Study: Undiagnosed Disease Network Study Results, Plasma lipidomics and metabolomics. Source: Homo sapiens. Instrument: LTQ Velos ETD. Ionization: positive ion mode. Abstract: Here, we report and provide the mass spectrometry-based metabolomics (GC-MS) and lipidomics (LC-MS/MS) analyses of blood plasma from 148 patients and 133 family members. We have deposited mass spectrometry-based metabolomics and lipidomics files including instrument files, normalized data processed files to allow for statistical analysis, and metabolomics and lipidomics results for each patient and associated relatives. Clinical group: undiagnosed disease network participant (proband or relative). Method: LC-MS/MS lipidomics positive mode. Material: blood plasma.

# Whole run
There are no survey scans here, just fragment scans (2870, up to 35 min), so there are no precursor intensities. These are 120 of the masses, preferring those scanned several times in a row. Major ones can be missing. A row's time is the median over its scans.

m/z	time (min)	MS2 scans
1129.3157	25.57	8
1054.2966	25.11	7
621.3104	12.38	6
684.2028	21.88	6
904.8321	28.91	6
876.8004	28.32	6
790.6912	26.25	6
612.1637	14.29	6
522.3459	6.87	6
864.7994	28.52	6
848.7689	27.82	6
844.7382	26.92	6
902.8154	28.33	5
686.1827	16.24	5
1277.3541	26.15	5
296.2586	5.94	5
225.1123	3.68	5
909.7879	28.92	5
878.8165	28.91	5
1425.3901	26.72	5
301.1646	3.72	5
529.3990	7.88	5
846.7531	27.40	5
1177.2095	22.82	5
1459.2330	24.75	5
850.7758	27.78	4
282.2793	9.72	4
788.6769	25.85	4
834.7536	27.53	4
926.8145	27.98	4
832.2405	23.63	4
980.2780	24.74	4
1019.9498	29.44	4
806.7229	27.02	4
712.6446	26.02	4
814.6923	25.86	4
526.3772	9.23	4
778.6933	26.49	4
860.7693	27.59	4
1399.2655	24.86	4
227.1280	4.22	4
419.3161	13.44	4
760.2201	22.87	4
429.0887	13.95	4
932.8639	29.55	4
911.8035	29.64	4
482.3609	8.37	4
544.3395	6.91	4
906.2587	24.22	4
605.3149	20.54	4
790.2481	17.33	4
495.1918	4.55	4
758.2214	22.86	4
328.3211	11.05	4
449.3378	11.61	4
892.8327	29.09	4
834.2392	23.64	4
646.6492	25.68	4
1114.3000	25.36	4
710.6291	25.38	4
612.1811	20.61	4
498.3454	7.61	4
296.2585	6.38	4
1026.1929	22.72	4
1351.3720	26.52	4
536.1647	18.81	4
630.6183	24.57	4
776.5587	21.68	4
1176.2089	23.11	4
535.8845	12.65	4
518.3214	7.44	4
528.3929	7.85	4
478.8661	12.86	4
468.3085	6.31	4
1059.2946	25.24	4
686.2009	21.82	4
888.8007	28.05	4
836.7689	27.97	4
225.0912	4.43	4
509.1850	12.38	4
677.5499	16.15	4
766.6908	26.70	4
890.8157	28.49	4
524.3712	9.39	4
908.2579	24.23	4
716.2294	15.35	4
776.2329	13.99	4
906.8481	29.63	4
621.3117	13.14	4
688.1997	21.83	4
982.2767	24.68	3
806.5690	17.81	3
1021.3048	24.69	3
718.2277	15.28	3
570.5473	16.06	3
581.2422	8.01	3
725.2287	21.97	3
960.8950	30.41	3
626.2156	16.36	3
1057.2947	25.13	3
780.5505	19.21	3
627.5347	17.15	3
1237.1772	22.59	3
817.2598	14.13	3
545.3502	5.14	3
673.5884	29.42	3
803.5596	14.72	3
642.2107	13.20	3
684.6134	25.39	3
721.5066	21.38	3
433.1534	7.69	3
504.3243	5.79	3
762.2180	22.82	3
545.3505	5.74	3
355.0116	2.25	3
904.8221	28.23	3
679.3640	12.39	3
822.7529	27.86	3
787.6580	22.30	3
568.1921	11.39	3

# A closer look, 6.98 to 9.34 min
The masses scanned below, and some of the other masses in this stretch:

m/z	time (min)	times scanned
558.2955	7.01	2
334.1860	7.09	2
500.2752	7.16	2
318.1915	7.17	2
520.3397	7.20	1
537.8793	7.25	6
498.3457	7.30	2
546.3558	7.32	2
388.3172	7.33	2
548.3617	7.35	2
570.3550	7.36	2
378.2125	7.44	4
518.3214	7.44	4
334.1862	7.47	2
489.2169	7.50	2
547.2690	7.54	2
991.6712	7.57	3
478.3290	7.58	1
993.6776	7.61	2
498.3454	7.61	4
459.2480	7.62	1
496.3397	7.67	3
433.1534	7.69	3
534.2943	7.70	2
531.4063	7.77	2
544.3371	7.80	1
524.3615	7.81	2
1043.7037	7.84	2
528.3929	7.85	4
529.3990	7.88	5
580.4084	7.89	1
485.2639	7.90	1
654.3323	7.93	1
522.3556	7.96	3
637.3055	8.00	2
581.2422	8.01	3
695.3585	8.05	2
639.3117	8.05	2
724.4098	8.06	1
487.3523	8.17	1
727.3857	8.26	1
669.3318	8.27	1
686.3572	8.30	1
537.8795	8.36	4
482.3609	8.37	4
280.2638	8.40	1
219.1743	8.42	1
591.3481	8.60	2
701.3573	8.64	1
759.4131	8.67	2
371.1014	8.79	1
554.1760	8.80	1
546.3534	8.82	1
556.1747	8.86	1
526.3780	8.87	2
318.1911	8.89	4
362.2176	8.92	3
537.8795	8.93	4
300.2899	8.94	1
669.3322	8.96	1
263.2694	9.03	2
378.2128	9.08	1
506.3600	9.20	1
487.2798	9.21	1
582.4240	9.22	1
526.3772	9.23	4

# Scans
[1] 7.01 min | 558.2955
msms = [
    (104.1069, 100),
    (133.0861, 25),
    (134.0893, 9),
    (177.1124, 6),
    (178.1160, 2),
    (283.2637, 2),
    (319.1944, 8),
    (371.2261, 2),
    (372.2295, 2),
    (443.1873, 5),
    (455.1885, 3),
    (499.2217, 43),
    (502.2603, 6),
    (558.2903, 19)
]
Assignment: Tentatively the lipid LPC 18:2 (C26H50NO7P, [M+K]+). This ion alone may not settle the call.
Fragment ions:
- 558.2903 C26H50KNO7P+ (precursor)
- 499.2217 C23H41KO7P+ (C3H9N lost)
- 104.1069 C5H14NO+

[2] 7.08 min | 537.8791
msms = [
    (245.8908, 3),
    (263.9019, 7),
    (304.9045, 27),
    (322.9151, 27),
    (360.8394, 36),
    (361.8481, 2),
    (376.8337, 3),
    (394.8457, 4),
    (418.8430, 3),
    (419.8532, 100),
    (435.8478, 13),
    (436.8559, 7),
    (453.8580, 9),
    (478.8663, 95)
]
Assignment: Likely inorganic or metal-containing ion.

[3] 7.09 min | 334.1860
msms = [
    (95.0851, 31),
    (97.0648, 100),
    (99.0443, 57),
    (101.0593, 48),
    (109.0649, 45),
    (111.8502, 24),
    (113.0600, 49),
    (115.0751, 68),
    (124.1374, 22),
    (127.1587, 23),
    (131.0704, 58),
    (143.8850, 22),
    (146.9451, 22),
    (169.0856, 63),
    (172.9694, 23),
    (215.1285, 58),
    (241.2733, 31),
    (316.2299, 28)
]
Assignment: Ion C15H28NO7+, likely [M+NH4]+ of C15H24O7; structure open. A better scan would help confirm this.
Fragment ions:
- 215.1285 C11H19O4+
- 169.0856 C9H13O3+
- 131.0704 C6H11O3+
- 115.0751 C6H11O2+
- 113.0600 C6H9O2+
- 109.0649 C7H9O+
- 101.0593 C5H9O2+
- 99.0443 C5H7O2+
- 97.0648 C6H9O+
- 95.0851 C7H11+

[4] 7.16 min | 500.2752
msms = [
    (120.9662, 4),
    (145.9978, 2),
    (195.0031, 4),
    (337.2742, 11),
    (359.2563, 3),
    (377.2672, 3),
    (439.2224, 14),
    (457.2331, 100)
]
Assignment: Tentatively the lipid LPE 18:2 (C23H44NO7P, [M+Na]+).
Fragment ions:
- 457.2331 C21H39NaO7P+ (C2H5N lost)
- 439.2224 C21H37NaO6P+ (C2H7NO lost)
- 337.2742 C21H37O3+

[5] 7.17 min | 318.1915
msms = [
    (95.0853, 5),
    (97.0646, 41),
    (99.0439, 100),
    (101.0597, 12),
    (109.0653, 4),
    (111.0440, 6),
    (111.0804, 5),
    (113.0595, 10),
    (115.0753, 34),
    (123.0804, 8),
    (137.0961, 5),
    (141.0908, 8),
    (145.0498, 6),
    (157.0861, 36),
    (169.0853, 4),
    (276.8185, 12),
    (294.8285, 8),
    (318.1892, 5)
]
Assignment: Ion C15H28NO6+, likely [M+NH4]+ of C15H24O6; structure open.
Candidates for C15H24O6 [M+NH4]+, with the chance of each:
- CC=COC1C(C2COC(C)(C)O2)OC2OC(C)(C)OC21 (0.11)
- not listed (0.89)
Fragment ions:
- 318.1892 C15H28NO6+ (precursor)
- 169.0853 C9H13O3+
- 157.0861 C8H13O3+
- 145.0498 C6H9O4+
- 141.0908 C8H13O2+
- 137.0961 C9H13O+
- 123.0804 C8H11O+
- 115.0753 C6H11O2+
- 113.0595 C6H9O2+
- 111.0804 C7H11O+
- 111.0440 C6H7O2+
- 109.0653 C7H9O+
- 101.0597 C5H9O2+
- 99.0439 C5H7O2+
- 97.0646 C6H9O+
- 95.0853 C7H11+

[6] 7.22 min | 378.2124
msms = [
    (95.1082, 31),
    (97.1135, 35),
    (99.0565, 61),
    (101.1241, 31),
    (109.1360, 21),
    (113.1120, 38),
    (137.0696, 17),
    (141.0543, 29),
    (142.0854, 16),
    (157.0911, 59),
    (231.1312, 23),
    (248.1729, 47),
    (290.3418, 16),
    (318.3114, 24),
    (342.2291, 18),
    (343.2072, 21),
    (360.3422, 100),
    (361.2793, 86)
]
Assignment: Best ion formula, uncertain: C17H32NO8+. A better scan would help confirm this.

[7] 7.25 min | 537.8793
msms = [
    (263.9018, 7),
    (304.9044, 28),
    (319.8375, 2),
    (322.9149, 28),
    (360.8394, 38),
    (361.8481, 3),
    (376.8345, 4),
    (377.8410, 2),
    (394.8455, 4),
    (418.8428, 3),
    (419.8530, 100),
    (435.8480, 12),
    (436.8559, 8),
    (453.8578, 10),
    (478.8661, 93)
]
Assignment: Likely inorganic or metal-containing ion.

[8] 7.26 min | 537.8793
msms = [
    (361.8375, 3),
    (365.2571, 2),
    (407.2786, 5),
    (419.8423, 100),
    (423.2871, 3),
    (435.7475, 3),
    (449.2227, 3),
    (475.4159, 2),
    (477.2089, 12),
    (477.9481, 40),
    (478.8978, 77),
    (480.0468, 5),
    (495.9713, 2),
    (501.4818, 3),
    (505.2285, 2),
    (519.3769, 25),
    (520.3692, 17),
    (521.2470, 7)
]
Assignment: Likely inorganic or metal-containing ion.

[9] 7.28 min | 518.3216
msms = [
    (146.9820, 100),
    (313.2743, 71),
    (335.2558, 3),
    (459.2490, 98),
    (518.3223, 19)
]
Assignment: Tentatively the lipid LPC 16:0 (C24H50NO7P, [M+Na]+).
Fragment ions:
- 518.3223 C24H50NNaO7P+ (precursor)
- 459.2490 C21H41NaO7P+ (C3H9N lost)
- 313.2743 C19H37O3+
- 146.9820 C2H5NaO4P+

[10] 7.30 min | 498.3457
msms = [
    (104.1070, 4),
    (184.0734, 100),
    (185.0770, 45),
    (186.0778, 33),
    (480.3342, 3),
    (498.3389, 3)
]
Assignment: Ion formula C24H51NO7P+; adduct and structure open. What was isolated is the M+2 isotope of that ion.

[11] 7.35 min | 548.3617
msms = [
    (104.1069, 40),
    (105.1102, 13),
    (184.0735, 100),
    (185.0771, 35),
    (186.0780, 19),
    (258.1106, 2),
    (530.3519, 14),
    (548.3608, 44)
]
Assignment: Tentatively the lipid LPC 20:3 (C28H52NO7P, [M+H]+). What was isolated is the M+2 isotope of that ion.

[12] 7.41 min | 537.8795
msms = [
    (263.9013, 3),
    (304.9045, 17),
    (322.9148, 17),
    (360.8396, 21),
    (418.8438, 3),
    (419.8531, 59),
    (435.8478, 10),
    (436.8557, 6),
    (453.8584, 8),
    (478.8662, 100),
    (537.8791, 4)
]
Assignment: Likely inorganic or metal-containing ion.

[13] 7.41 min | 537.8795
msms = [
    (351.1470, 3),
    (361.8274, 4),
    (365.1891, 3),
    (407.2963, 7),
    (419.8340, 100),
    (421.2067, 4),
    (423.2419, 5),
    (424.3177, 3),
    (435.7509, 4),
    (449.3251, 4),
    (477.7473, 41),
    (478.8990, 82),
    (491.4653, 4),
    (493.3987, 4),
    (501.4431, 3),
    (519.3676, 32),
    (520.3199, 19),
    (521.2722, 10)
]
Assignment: Likely inorganic or metal-containing ion. A better scan would help confirm this.

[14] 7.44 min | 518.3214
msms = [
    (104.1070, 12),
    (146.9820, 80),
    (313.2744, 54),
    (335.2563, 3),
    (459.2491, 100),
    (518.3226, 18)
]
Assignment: Tentatively the lipid LPC 16:0 (C24H50NO7P, [M+Na]+).
Fragment ions:
- 518.3226 C24H50NNaO7P+ (precursor)
- 459.2491 C21H41NaO7P+ (C3H9N lost)
- 313.2744 C19H37O3+
- 146.9820 C2H5NaO4P+
- 104.1070 C5H14NO+

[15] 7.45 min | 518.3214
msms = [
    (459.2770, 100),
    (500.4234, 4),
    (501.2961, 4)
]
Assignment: Ion formula C24H50NNaO7P+; adduct and structure open. A better scan would help confirm this. Some main peaks are unassigned, so the spectrum may be mixed.

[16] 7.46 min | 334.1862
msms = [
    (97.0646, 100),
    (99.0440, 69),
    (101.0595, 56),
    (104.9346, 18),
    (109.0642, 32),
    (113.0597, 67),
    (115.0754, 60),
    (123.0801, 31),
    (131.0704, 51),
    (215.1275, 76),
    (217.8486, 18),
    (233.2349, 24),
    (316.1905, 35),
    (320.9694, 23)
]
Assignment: Ion C15H28NO7+, likely [M+NH4]+ of C15H24O7; structure open. A better scan would help confirm this.
Fragment ions:
- 215.1275 C11H19O4+
- 131.0704 C6H11O3+
- 123.0801 C8H11O+
- 115.0754 C6H11O2+
- 113.0597 C6H9O2+
- 109.0642 C7H9O+
- 101.0595 C5H9O2+
- 99.0440 C5H7O2+
- 97.0646 C6H9O+

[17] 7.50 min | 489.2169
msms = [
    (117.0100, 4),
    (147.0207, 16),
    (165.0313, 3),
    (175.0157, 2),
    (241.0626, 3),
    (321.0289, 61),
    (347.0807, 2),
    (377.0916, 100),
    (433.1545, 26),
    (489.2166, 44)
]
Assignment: Losses from the precursor: C4H8 to 433.1545. Candidate ion formulas, none certain: C23H39O7P2+, score 0.14. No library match.

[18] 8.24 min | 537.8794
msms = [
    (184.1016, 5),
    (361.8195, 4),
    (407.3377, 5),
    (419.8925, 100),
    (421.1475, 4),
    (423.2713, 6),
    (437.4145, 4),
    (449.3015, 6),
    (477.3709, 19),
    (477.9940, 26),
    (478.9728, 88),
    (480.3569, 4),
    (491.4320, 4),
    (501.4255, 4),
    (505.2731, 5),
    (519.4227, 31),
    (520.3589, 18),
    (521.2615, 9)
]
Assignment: Likely inorganic or metal-containing ion.

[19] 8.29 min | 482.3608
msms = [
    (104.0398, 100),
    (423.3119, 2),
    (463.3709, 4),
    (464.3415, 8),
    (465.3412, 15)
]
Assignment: Ion formula C24H53NO6P+; adduct and structure open. A better scan would help confirm this.

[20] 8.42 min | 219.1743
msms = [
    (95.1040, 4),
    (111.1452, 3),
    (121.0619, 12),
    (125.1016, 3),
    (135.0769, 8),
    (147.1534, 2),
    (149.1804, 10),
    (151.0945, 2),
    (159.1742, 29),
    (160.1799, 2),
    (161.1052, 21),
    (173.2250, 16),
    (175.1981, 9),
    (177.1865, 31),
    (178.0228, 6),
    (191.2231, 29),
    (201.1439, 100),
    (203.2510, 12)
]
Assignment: Best ion formula, uncertain: C15H23O+. A better scan would help confirm this.

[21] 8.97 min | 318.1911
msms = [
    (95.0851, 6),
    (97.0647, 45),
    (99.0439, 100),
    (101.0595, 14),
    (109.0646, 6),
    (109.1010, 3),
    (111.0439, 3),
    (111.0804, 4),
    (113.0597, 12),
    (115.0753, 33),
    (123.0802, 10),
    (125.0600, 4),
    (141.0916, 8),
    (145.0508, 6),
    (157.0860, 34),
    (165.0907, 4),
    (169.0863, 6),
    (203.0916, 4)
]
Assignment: Ion C15H28NO6+, likely [M+NH4]+ of C15H24O6; structure open.
Candidates for C15H24O6 [M+NH4]+, with the chance of each:
- CC=COC1C(C2COC(C)(C)O2)OC2OC(C)(C)OC21 (0.11)
- not listed (0.89)
Fragment ions:
- 169.0863 C9H13O3+
- 157.0860 C8H13O3+
- 141.0916 C8H13O2+
- 123.0802 C8H11O+
- 115.0753 C6H11O2+
- 113.0597 C6H9O2+
- 111.0804 C7H11O+
- 109.0646 C7H9O+
- 101.0595 C5H9O2+
- 99.0439 C5H7O2+
- 97.0647 C6H9O+
- 95.0851 C7H11+

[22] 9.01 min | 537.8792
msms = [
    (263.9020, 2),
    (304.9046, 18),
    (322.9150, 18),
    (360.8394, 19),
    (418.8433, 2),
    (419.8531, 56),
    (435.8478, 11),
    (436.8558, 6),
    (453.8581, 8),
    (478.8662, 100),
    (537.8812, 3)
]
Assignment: Likely inorganic or metal-containing ion.

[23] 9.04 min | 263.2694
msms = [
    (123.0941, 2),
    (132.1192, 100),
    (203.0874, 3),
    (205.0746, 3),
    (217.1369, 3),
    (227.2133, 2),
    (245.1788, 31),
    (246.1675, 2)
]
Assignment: Best ion formula, uncertain: C14H35N2O2+. A better scan would help confirm this. Some main peaks are unassigned, so the spectrum may be mixed.

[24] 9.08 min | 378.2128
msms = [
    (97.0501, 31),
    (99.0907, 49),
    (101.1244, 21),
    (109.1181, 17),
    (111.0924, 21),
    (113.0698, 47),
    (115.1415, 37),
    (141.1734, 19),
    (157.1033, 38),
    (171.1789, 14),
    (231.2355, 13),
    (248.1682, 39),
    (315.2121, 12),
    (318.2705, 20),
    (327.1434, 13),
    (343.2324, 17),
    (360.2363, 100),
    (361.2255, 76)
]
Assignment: Low-mass fragments fit 111.0924 C6H11N2+, 97.0501 C3H5N4+. Formula: undetermined. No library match.

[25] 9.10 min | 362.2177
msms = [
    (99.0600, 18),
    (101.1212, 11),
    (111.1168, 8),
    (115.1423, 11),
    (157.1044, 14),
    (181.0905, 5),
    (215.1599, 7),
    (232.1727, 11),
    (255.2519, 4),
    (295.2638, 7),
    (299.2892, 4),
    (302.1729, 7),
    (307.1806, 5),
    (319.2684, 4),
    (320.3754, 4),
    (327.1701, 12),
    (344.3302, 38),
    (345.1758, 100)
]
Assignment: Best ion formula, uncertain: C17H32NO7+. A better scan would help confirm this.

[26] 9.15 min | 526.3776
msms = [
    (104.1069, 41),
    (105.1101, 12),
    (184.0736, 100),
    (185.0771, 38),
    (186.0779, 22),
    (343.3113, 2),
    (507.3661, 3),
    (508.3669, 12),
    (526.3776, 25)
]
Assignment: Ion formula C26H55NO7P+; adduct and structure open. What was isolated is the M+2 isotope of that ion.

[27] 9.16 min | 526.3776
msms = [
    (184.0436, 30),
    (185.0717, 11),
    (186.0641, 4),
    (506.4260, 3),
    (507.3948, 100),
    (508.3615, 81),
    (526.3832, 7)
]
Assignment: Ion formula C26H55NO7P+; adduct and structure open. What was isolated is the M+2 isotope of that ion.

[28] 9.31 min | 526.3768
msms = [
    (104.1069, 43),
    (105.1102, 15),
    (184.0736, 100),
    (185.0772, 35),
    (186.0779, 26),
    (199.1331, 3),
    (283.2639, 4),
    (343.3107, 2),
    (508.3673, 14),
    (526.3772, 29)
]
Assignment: Ion formula C26H55NO7P+; adduct and structure open. What was isolated is the M+2 isotope of that ion.

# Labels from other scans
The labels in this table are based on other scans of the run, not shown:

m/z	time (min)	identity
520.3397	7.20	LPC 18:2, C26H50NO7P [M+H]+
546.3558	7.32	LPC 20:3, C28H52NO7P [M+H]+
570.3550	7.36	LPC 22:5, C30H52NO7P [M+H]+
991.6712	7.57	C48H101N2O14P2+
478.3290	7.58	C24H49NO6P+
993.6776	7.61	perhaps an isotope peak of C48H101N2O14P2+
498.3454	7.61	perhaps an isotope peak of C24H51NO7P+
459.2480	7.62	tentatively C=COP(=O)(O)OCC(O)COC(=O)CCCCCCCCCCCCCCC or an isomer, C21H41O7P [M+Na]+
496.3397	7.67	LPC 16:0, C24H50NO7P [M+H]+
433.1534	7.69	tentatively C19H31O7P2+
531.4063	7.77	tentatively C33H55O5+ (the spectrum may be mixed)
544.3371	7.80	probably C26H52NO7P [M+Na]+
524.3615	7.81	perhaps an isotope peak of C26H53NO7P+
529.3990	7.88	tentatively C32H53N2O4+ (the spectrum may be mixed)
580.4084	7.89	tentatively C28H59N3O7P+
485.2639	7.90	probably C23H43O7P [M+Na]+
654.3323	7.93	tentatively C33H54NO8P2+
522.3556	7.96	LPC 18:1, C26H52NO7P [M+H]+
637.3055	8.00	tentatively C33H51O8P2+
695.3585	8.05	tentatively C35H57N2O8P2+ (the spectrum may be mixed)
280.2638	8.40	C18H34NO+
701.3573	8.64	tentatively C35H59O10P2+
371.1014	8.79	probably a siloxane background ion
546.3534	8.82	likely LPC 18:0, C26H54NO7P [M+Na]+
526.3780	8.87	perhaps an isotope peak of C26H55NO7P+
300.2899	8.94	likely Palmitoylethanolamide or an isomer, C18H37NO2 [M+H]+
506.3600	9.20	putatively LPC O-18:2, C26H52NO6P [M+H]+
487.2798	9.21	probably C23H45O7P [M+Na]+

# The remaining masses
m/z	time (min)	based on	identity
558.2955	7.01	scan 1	tentatively LPC 18:2, C26H50NO7P [M+K]+
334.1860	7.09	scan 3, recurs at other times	probably C15H24O7 [M+NH4]+ (perhaps background, or a peak's tail)
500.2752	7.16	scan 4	tentatively LPE 18:2, C23H44NO7P [M+Na]+
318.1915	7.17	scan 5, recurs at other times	probably C15H24O6 [M+NH4]+ (perhaps background, or a peak's tail)
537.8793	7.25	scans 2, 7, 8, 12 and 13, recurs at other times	probably an inorganic or metal-containing ion (perhaps background, or a peak's tail)
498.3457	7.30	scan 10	perhaps an isotope peak of C24H51NO7P+
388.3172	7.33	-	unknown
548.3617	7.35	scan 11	perhaps an isotope peak of C28H53NO7P+
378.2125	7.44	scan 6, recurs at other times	tentatively C17H32NO8+ (perhaps background, or a peak's tail)
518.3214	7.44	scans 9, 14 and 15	tentatively LPC 16:0, C24H50NO7P [M+Na]+
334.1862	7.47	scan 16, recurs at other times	probably C15H24O7 [M+NH4]+ (perhaps background, or a peak's tail)
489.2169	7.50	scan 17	unknown
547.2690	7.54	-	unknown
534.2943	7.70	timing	probably [M+K]+ of the molecule that gives 496.3397 (LPC 16:0)
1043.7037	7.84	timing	probably [2M+H]+ of the molecule that gives 544.3371 (C26H52NO7P)
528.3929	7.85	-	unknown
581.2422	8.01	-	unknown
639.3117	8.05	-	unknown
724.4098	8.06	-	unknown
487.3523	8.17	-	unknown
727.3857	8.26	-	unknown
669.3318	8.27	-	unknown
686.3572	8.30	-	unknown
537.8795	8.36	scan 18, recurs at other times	probably an inorganic or metal-containing ion (perhaps background, or a peak's tail)
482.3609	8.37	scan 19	probably C24H53NO6P+
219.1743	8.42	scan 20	tentatively C15H23O+
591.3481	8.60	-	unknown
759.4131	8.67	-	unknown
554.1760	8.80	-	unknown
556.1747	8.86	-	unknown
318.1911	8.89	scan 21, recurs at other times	probably C15H24O6 [M+NH4]+ (perhaps background, or a peak's tail)
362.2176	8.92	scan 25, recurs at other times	tentatively C17H32NO7+ (perhaps background, or a peak's tail)
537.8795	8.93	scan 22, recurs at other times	probably an inorganic or metal-containing ion (perhaps background, or a peak's tail)
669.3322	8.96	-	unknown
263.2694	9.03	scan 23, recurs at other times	tentatively C14H35N2O2+ (the spectrum may be mixed) (perhaps background, or a peak's tail)
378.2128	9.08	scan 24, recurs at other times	unknown (perhaps background, or a peak's tail)
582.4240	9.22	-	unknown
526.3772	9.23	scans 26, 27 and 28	perhaps an isotope peak of C26H55NO7P+

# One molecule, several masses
- At 7.67 min, 2 masses probably come from one molecule, LPC 16:0 (C24H50NO7P): 496.3397 [M+H]+ and 534.2943 [M+K]+.
- At 7.80 min, 2 masses probably come from one molecule, C26H52NO7P: 544.3371 [M+Na]+ and 1043.7037 [2M+H]+.